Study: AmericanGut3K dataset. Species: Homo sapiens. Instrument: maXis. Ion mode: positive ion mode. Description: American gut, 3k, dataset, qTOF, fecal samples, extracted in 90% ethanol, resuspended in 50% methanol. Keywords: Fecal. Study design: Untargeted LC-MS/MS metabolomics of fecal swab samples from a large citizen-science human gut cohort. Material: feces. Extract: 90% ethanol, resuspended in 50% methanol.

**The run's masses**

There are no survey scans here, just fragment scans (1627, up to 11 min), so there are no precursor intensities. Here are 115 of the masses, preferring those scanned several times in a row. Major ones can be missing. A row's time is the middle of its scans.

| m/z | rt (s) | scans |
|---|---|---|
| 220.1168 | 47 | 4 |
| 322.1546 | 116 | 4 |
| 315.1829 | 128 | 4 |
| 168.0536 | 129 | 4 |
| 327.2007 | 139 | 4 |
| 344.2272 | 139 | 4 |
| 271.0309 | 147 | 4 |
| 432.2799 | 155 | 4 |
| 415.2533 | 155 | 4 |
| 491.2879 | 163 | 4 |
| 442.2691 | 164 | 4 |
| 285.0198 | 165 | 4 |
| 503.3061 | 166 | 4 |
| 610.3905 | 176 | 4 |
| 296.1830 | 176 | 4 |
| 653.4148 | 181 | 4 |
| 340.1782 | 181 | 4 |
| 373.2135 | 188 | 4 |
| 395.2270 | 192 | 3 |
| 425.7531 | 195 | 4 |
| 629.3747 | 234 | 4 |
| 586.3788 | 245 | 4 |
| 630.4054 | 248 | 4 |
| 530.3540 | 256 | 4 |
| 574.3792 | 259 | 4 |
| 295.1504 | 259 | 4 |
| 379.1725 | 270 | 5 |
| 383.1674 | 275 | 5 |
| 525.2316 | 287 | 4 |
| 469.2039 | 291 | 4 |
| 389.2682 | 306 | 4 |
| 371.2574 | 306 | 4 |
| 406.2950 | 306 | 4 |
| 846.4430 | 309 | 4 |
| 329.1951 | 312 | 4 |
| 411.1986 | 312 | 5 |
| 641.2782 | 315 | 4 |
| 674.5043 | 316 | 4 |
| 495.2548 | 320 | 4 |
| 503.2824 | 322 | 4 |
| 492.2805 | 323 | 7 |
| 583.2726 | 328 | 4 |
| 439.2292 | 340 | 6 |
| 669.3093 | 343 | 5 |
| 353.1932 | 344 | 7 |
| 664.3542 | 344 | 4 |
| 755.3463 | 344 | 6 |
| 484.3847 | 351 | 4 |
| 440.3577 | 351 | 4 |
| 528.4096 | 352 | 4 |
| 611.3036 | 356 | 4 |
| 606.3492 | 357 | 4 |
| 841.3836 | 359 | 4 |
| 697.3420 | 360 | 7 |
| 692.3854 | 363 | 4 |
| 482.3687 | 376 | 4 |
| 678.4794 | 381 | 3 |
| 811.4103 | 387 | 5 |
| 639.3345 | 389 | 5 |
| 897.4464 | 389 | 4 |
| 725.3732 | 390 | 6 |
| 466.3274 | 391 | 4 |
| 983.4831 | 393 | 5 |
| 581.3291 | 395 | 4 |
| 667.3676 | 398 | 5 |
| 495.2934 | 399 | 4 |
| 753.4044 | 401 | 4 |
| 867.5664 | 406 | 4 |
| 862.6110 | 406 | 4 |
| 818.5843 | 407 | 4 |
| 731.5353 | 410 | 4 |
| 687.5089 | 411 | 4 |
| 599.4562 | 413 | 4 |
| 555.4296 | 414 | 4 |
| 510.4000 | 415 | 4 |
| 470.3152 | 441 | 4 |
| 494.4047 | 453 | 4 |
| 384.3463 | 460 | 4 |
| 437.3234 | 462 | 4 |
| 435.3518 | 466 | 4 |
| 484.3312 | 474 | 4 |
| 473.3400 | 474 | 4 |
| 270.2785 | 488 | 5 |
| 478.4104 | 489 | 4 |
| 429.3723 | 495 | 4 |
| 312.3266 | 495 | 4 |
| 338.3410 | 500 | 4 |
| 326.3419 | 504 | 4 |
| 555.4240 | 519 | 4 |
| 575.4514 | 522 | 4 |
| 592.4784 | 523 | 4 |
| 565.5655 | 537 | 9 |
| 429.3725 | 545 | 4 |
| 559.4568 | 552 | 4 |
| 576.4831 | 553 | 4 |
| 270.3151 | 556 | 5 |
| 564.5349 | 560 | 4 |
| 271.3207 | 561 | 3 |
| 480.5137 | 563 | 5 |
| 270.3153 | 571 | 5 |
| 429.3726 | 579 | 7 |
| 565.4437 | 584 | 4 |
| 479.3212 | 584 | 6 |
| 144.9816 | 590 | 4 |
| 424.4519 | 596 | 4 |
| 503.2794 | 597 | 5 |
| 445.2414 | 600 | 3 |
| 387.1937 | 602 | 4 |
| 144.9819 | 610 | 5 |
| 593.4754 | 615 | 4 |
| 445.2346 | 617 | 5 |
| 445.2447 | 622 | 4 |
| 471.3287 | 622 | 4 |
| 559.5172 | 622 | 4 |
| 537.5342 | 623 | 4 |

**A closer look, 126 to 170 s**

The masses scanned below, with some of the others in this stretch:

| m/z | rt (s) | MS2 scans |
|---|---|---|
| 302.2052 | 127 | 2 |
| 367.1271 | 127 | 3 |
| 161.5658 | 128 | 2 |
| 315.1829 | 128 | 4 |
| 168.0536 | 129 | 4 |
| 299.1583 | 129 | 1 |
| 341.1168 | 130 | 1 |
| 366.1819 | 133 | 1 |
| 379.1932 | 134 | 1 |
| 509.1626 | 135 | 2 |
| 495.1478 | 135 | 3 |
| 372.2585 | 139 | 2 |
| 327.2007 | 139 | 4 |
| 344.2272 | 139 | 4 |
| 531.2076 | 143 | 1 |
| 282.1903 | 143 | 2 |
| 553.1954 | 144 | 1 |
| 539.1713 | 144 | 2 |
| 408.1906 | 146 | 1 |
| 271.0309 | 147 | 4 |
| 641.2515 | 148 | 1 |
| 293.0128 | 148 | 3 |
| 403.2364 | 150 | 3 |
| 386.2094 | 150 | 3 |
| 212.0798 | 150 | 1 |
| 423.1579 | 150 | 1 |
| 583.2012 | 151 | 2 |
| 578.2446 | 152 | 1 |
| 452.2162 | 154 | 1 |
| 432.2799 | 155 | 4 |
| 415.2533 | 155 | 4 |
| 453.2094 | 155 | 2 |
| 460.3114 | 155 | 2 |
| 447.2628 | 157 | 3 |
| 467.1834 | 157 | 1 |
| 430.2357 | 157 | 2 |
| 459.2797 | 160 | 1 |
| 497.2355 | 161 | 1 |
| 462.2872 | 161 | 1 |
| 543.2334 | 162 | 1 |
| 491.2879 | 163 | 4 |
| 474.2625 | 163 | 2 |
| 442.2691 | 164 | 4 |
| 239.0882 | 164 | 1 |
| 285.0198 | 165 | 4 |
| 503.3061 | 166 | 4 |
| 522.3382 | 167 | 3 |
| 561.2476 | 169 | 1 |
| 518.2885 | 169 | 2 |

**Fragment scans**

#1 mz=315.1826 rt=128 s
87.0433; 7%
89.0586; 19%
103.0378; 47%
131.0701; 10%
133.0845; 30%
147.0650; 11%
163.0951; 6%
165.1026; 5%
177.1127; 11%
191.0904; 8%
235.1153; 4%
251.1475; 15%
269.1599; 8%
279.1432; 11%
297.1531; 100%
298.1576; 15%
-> Probably not a sample metabolite as such: magnesium adduct ion, MgC15H31O3S+.

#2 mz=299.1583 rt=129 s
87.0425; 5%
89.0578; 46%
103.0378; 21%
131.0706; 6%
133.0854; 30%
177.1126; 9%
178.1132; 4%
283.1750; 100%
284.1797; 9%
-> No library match. No formula scored well. Fragments with one fitting formula: 131.0706 C6H11O3+, 103.0378 C4H7O3+.

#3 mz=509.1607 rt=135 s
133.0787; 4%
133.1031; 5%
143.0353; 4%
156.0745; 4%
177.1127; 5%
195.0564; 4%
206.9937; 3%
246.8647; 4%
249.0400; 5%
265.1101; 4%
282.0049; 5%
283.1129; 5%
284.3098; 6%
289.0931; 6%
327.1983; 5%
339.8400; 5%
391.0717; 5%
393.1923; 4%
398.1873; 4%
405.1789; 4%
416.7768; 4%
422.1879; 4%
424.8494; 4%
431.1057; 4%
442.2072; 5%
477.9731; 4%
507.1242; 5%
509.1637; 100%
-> Ion formula probably C22H30NaO12+. This scan alone may not settle the call.

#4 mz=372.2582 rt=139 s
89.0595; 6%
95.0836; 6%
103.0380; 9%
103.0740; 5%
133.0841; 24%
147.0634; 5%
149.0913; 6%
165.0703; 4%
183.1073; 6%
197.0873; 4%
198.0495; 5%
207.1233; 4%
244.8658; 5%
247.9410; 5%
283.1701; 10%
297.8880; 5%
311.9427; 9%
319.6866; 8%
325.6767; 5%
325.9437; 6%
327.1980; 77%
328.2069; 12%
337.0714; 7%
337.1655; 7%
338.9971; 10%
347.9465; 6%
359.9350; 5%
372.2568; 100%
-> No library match. No formula scored well. Fragments with one fitting formula: 149.0913 C5H13N2O3+, 103.0380 C4H7O3+, 89.0595 C4H9O2+.

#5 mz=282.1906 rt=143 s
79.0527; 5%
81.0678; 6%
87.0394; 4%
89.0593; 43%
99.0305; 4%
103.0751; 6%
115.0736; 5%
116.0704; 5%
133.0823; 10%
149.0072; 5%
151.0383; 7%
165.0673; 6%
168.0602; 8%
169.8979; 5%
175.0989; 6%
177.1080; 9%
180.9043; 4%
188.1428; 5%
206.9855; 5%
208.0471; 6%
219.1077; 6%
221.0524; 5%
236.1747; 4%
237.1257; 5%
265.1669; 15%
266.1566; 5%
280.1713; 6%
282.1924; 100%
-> Ion formula probably C12H28NO6+.

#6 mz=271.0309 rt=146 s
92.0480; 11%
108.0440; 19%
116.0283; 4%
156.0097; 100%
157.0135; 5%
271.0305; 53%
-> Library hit: sulfamethizole; C9H10N4O2S2; [M+H]+; Cc1nnc(NS(=O)(=O)c2ccc(N)cc2)s1. (Benzene and substituted derivatives).
Peak assignments: 271.0305 precursor; 156.0097 C4H4N4OS+•; 116.0283 C3H6N3S+; 108.0440 C6H6NO+

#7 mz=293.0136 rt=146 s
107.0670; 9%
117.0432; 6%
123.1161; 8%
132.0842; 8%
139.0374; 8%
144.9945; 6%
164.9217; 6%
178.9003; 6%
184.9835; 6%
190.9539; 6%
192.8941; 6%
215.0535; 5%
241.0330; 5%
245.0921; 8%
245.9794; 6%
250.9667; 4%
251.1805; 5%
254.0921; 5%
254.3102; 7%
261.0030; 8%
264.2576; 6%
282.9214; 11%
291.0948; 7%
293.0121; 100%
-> Elutes with scan 6, and the two masses fit one molecule, C9H10N4O2S2, as [M+H]+ there and [M+Na]+ here. So this ion is probably C9H10N4NaO2S2+.

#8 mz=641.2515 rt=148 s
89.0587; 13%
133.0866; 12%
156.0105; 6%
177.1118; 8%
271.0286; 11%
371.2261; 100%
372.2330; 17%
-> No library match. No formula scored well. Fragments with one fitting formula: 133.0866 C6H13O3+, 89.0587 C4H9O2+.

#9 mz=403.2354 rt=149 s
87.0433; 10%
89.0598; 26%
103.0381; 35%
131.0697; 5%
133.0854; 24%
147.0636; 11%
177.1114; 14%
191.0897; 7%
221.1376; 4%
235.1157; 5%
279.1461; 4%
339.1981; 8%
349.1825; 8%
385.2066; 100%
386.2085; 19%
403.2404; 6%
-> Probably not a sample metabolite as such: magnesium adduct ion, MgC14H36N4O6Na+.

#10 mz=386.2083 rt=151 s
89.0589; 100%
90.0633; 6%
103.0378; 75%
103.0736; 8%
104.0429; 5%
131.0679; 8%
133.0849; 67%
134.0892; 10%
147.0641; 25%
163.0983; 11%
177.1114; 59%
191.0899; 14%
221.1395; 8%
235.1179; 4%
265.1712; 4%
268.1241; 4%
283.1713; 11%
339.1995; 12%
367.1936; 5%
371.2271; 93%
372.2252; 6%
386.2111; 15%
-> Probably not a sample metabolite as such: magnesium adduct ion, MgC13H34N2O9+.

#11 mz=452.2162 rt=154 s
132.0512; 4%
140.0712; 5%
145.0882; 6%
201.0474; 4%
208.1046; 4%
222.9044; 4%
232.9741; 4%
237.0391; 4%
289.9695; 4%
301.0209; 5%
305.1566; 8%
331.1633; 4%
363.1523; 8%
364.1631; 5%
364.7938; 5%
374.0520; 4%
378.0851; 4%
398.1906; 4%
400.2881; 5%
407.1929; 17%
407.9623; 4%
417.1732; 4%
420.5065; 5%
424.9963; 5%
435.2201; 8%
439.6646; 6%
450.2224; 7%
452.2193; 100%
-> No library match. No formula scored well. Precursor loses CH3NO to 407.1929. Fragments with one fitting formula: 140.0712 C7H10NO2+.

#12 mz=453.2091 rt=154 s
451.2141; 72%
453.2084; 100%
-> The ion is C18H38KO10+. Another ion of the same compound would help confirm this.

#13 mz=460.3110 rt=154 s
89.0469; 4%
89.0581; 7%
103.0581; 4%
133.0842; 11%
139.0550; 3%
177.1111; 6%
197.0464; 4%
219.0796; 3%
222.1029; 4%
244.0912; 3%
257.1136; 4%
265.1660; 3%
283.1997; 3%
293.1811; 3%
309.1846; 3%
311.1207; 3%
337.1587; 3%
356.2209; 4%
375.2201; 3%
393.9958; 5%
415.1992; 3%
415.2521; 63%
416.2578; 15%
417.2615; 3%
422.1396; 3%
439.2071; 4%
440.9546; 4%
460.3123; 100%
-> C20H46NO10+; most likely C20H42O10 as [M+NH4]+. No structure assigned. Class: Organooxygen compounds. This scan alone may not settle the call.
Structure candidates for C20H42O10 [M+NH4]+, most likely first: PEG-10EO, CCOCCOCCOCCOCCOCCOCCOCCOCCOCCO, p=0.44; other, p=0.56
Peak assignments: 460.3123 precursor; 415.2521 C18H39O10+ loss of C2H7N

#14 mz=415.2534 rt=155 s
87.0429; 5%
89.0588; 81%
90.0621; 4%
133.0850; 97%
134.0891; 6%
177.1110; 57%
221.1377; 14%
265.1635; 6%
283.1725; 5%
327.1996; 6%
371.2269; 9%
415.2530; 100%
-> [M+H]+, C18H38O10, OCCOCCOCCOCCOCCOCCOCCOCCOCCO, Nonaethylene glycol [level 2]. Compound class: Organic oxygen compounds > Organooxygen compounds.
Peak assignments: 415.2530 precursor; 371.2269 C16H35O9+ loss of C2H4O; 327.1996 C14H31O8+ (*OCCOCCOCCOCCOCCOCCOCCO); 265.1635 C12H25O6+ (*CCOCCOCCOCCOCCOCCO); 221.1377 C10H21O5+ (*CCOCCOCCOCCOCCO); 133.0850 C6H13O3+ (*CCOCCOCCO); 89.0588 C4H9O2+ (*CCOCCO); 87.0429 C4H7O2+

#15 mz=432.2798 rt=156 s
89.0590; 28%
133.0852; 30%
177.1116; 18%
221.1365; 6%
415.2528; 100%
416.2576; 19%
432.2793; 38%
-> Comes out with scan 14, and the two masses fit one molecule, C18H38O10, as [M+H]+ there and [M+NH4]+ here. [M+NH4]+ of C18H38O10, probably Nonaethylene glycol, OCCOCCOCCOCCOCCOCCOCCOCCOCCO. Class: Organooxygen compounds.
Structure candidates for C18H38O10 [M+NH4]+, most likely first: Nonaethylene glycol, OCCOCCOCCOCCOCCOCCOCCOCCOCCO, p=0.87; other, p=0.13
Peak assignments: 432.2793 precursor; 415.2528 C18H39O10+ loss of NH3; 221.1365 C10H21O5+ (*CCOCCOCCOCCOCCO); 133.0852 C6H13O3+ (*CCOCCOCCO); 89.0590 C4H9O2+ (*CCOCCO)

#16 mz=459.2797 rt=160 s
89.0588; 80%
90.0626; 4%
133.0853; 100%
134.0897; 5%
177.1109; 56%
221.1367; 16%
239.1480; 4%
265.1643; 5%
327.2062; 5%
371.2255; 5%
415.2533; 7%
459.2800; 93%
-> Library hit: decaethylene glycol; C20H42O11; [M+H]+; OCCOCCOCCOCCOCCOCCOCCOCCOCCOCCO. Compound class: Organic oxygen compounds > Organooxygen compounds.
Peak assignments: 459.2800 precursor; 415.2533 C18H39O10+ loss of C2H4O; 371.2255 C16H35O9+ (*OCCOCCOCCOCCOCCOCCOCCOCCO); 265.1643 C12H25O6+ (*CCOCCOCCOCCOCCOCCO); 239.1480 C10H23O6+ (*OCCOCCOCCOCCOCCO); 221.1367 C10H21O5+ (*CCOCCOCCOCCOCCO); 133.0853 C6H13O3+ (*CCOCCOCCO); 89.0588 C4H9O2+ (*CCOCCO)

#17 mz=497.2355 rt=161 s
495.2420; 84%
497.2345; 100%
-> Comes out with scan 16, and together they fit one molecule, C20H42O11, as [M+H]+ there and [M+K]+ here. The ion is then C20H42KO11+.

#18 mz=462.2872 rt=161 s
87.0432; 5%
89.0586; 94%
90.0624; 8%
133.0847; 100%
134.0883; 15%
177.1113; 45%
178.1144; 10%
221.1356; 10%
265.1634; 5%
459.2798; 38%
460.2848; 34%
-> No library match. Ranked ion formulas (unconfirmed): C23H44NO6S+ 0.10. Fragments with one fitting formula: 89.0586 C4H9O2+. Possible markers: 89.0586 (polyethylene glycol unit).

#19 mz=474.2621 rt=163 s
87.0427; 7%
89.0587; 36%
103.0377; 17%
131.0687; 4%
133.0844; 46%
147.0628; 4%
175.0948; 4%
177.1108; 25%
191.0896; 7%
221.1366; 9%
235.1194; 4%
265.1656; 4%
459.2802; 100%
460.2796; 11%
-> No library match. No formula scored well. Fragments with one fitting formula: 103.0377 C4H7O3+, 89.0587 C4H9O2+. Possible markers: 89.0587 (polyethylene glycol unit).

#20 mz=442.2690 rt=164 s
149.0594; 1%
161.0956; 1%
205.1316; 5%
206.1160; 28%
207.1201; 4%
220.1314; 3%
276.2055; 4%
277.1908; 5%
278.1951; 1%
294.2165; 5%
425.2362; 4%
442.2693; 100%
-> C25H36N3O4+; most likely C25H35N3O4 as [M+H]+. No structure assigned. Class: Phenols.
Structure candidates for C25H35N3O4 [M+H]+, most likely first: NCCCCN(CCCNC(=O)CCc1ccc(O)cc1)C(=O)CCc1ccc(O)cc1 (in silico), p=0.11; O=C(CCc1ccc(O)cc1)NCCCCNCCCNC(=O)CCc1ccc(O)cc1 (in silico), p=0.05; other, p=0.84
Peak assignments: 442.2693 precursor; 294.2165 C16H28N3O2+; 277.1908 C16H25N2O2+; 276.2055 C16H26N3O+; 220.1314 C13H18NO2+; 206.1160 C12H16NO2+; 161.0956 C11H13O+; 149.0594 C9H9O2+

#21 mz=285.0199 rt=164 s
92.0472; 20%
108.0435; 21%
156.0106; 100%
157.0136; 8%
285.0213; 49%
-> Likely Sulfachloropyridazine, Nc1ccc(S(=O)(=O)Nc2ccc(Cl)nn2)cc1 or a close isomer (C10H9ClN4O2S, [M+H]+). Class: Benzene and substituted derivatives. This scan alone may not settle the call.
Peak assignments: 285.0213 precursor; 156.0106 C6H6NO2S+; 108.0435 C6H6NO+

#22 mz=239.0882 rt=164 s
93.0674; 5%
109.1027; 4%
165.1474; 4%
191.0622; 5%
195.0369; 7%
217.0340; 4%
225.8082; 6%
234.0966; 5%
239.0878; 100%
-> The ion is C10H16NaO5+. Another ion of the same compound would help confirm this.

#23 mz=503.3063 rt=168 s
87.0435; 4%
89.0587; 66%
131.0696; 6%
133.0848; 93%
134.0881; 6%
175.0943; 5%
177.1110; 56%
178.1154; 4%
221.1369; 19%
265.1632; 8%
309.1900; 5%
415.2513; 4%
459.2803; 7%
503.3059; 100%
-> C22H46O12, seen as [M+H]+. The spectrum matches undecaethylene glycol, OCCOCCOCCOCCOCCOCCOCCOCCOCCOCCOCCO (MSI level 2). (Organooxygen compounds).
Peak assignments: 503.3059 precursor; 459.2803 C20H43O11+ loss of C2H4O; 265.1632 C12H25O6+ (*CCOCCOCCOCCOCCOCCO); 221.1369 C10H21O5+ (*CCOCCOCCOCCOCCO); 133.0848 C6H13O3+ (*CCOCCOCCO); 131.0696 C6H11O3+; 89.0587 C4H9O2+ (*CCOCCO); 87.0435 C4H7O2+

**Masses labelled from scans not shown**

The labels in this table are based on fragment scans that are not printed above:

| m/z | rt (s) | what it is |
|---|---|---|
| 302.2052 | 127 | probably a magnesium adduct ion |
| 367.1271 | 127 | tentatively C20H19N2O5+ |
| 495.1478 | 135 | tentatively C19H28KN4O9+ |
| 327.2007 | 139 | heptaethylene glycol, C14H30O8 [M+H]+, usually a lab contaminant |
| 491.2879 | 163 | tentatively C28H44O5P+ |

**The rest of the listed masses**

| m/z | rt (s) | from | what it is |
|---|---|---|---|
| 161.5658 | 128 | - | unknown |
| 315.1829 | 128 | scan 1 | probably a magnesium adduct ion |
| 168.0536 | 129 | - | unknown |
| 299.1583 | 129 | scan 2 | unknown |
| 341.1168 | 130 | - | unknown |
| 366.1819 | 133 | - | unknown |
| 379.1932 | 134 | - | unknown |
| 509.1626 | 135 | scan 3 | tentatively C22H30NaO12+ |
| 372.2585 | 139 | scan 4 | unknown |
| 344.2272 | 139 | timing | probably [M+NH4]+ of the molecule that gives 327.2007 (heptaethylene glycol), usually a lab contaminant |
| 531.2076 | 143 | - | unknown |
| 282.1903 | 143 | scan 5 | tentatively C12H28NO6+ |
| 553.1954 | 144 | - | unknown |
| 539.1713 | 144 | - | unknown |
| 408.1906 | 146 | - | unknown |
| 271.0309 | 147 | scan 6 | putatively sulfamethizole, C9H10N4O2S2 [M+H]+, often an added standard |
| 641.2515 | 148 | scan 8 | unknown |
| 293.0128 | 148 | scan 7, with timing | probably [M+Na]+ of the molecule that gives 271.0309 (putatively sulfamethizole), often an added standard |
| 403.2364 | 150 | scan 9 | probably a magnesium adduct ion |
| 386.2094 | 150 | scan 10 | probably a magnesium adduct ion |
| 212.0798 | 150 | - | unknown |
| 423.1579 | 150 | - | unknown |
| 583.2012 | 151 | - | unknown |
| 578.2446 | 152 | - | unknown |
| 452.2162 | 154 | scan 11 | unknown |
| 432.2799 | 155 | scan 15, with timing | probably [M+NH4]+ of the molecule that gives 415.2533 (putatively Nonaethylene glycol), usually a lab contaminant |
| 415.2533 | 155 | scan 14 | putatively Nonaethylene glycol, C18H38O10 [M+H]+, usually a lab contaminant |
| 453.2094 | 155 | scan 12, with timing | probably [M+K]+ of the molecule that gives 415.2533 (putatively Nonaethylene glycol), usually a lab contaminant |
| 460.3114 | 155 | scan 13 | probably C20H42O10 [M+NH4]+ |
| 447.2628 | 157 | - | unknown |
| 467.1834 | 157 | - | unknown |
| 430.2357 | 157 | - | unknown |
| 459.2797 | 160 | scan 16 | putatively decaethylene glycol, C20H42O11 [M+H]+, usually a lab contaminant |
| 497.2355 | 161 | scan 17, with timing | probably [M+K]+ of the molecule that gives 459.2797 (putatively decaethylene glycol), usually a lab contaminant |
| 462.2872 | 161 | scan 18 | unknown |
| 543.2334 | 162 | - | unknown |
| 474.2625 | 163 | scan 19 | unknown |
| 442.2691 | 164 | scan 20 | probably C25H35N3O4 [M+H]+ |
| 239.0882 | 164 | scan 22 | probably C10H16NaO5+ |
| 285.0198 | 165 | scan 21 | likely Sulfachloropyridazine or an isomer, C10H9ClN4O2S [M+H]+, often an added standard |
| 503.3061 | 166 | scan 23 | putatively undecaethylene glycol, C22H46O12 [M+H]+, usually a lab contaminant |
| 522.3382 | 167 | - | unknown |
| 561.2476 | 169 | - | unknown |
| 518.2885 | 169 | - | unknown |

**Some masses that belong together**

- At 139 s, 2 masses probably come from one molecule, heptaethylene glycol (C14H30O8), usually a lab contaminant: 327.2007 [M+H]+ and 344.2272 [M+NH4]+.
- At 147 s, 2 masses probably come from one molecule, putatively sulfamethizole (C9H10N4O2S2), often an added standard: 271.0309 [M+H]+ and 293.0128 [M+Na]+.
- At 155 s, 3 masses probably come from one molecule, putatively Nonaethylene glycol (C18H38O10), usually a lab contaminant: 415.2533 [M+H]+, 432.2799 [M+NH4]+ and 453.2094 [M+K]+.
- At 160 s, 2 masses probably come from one molecule, putatively decaethylene glycol (C20H42O11), usually a lab contaminant: 459.2797 [M+H]+ and 497.2355 [M+K]+.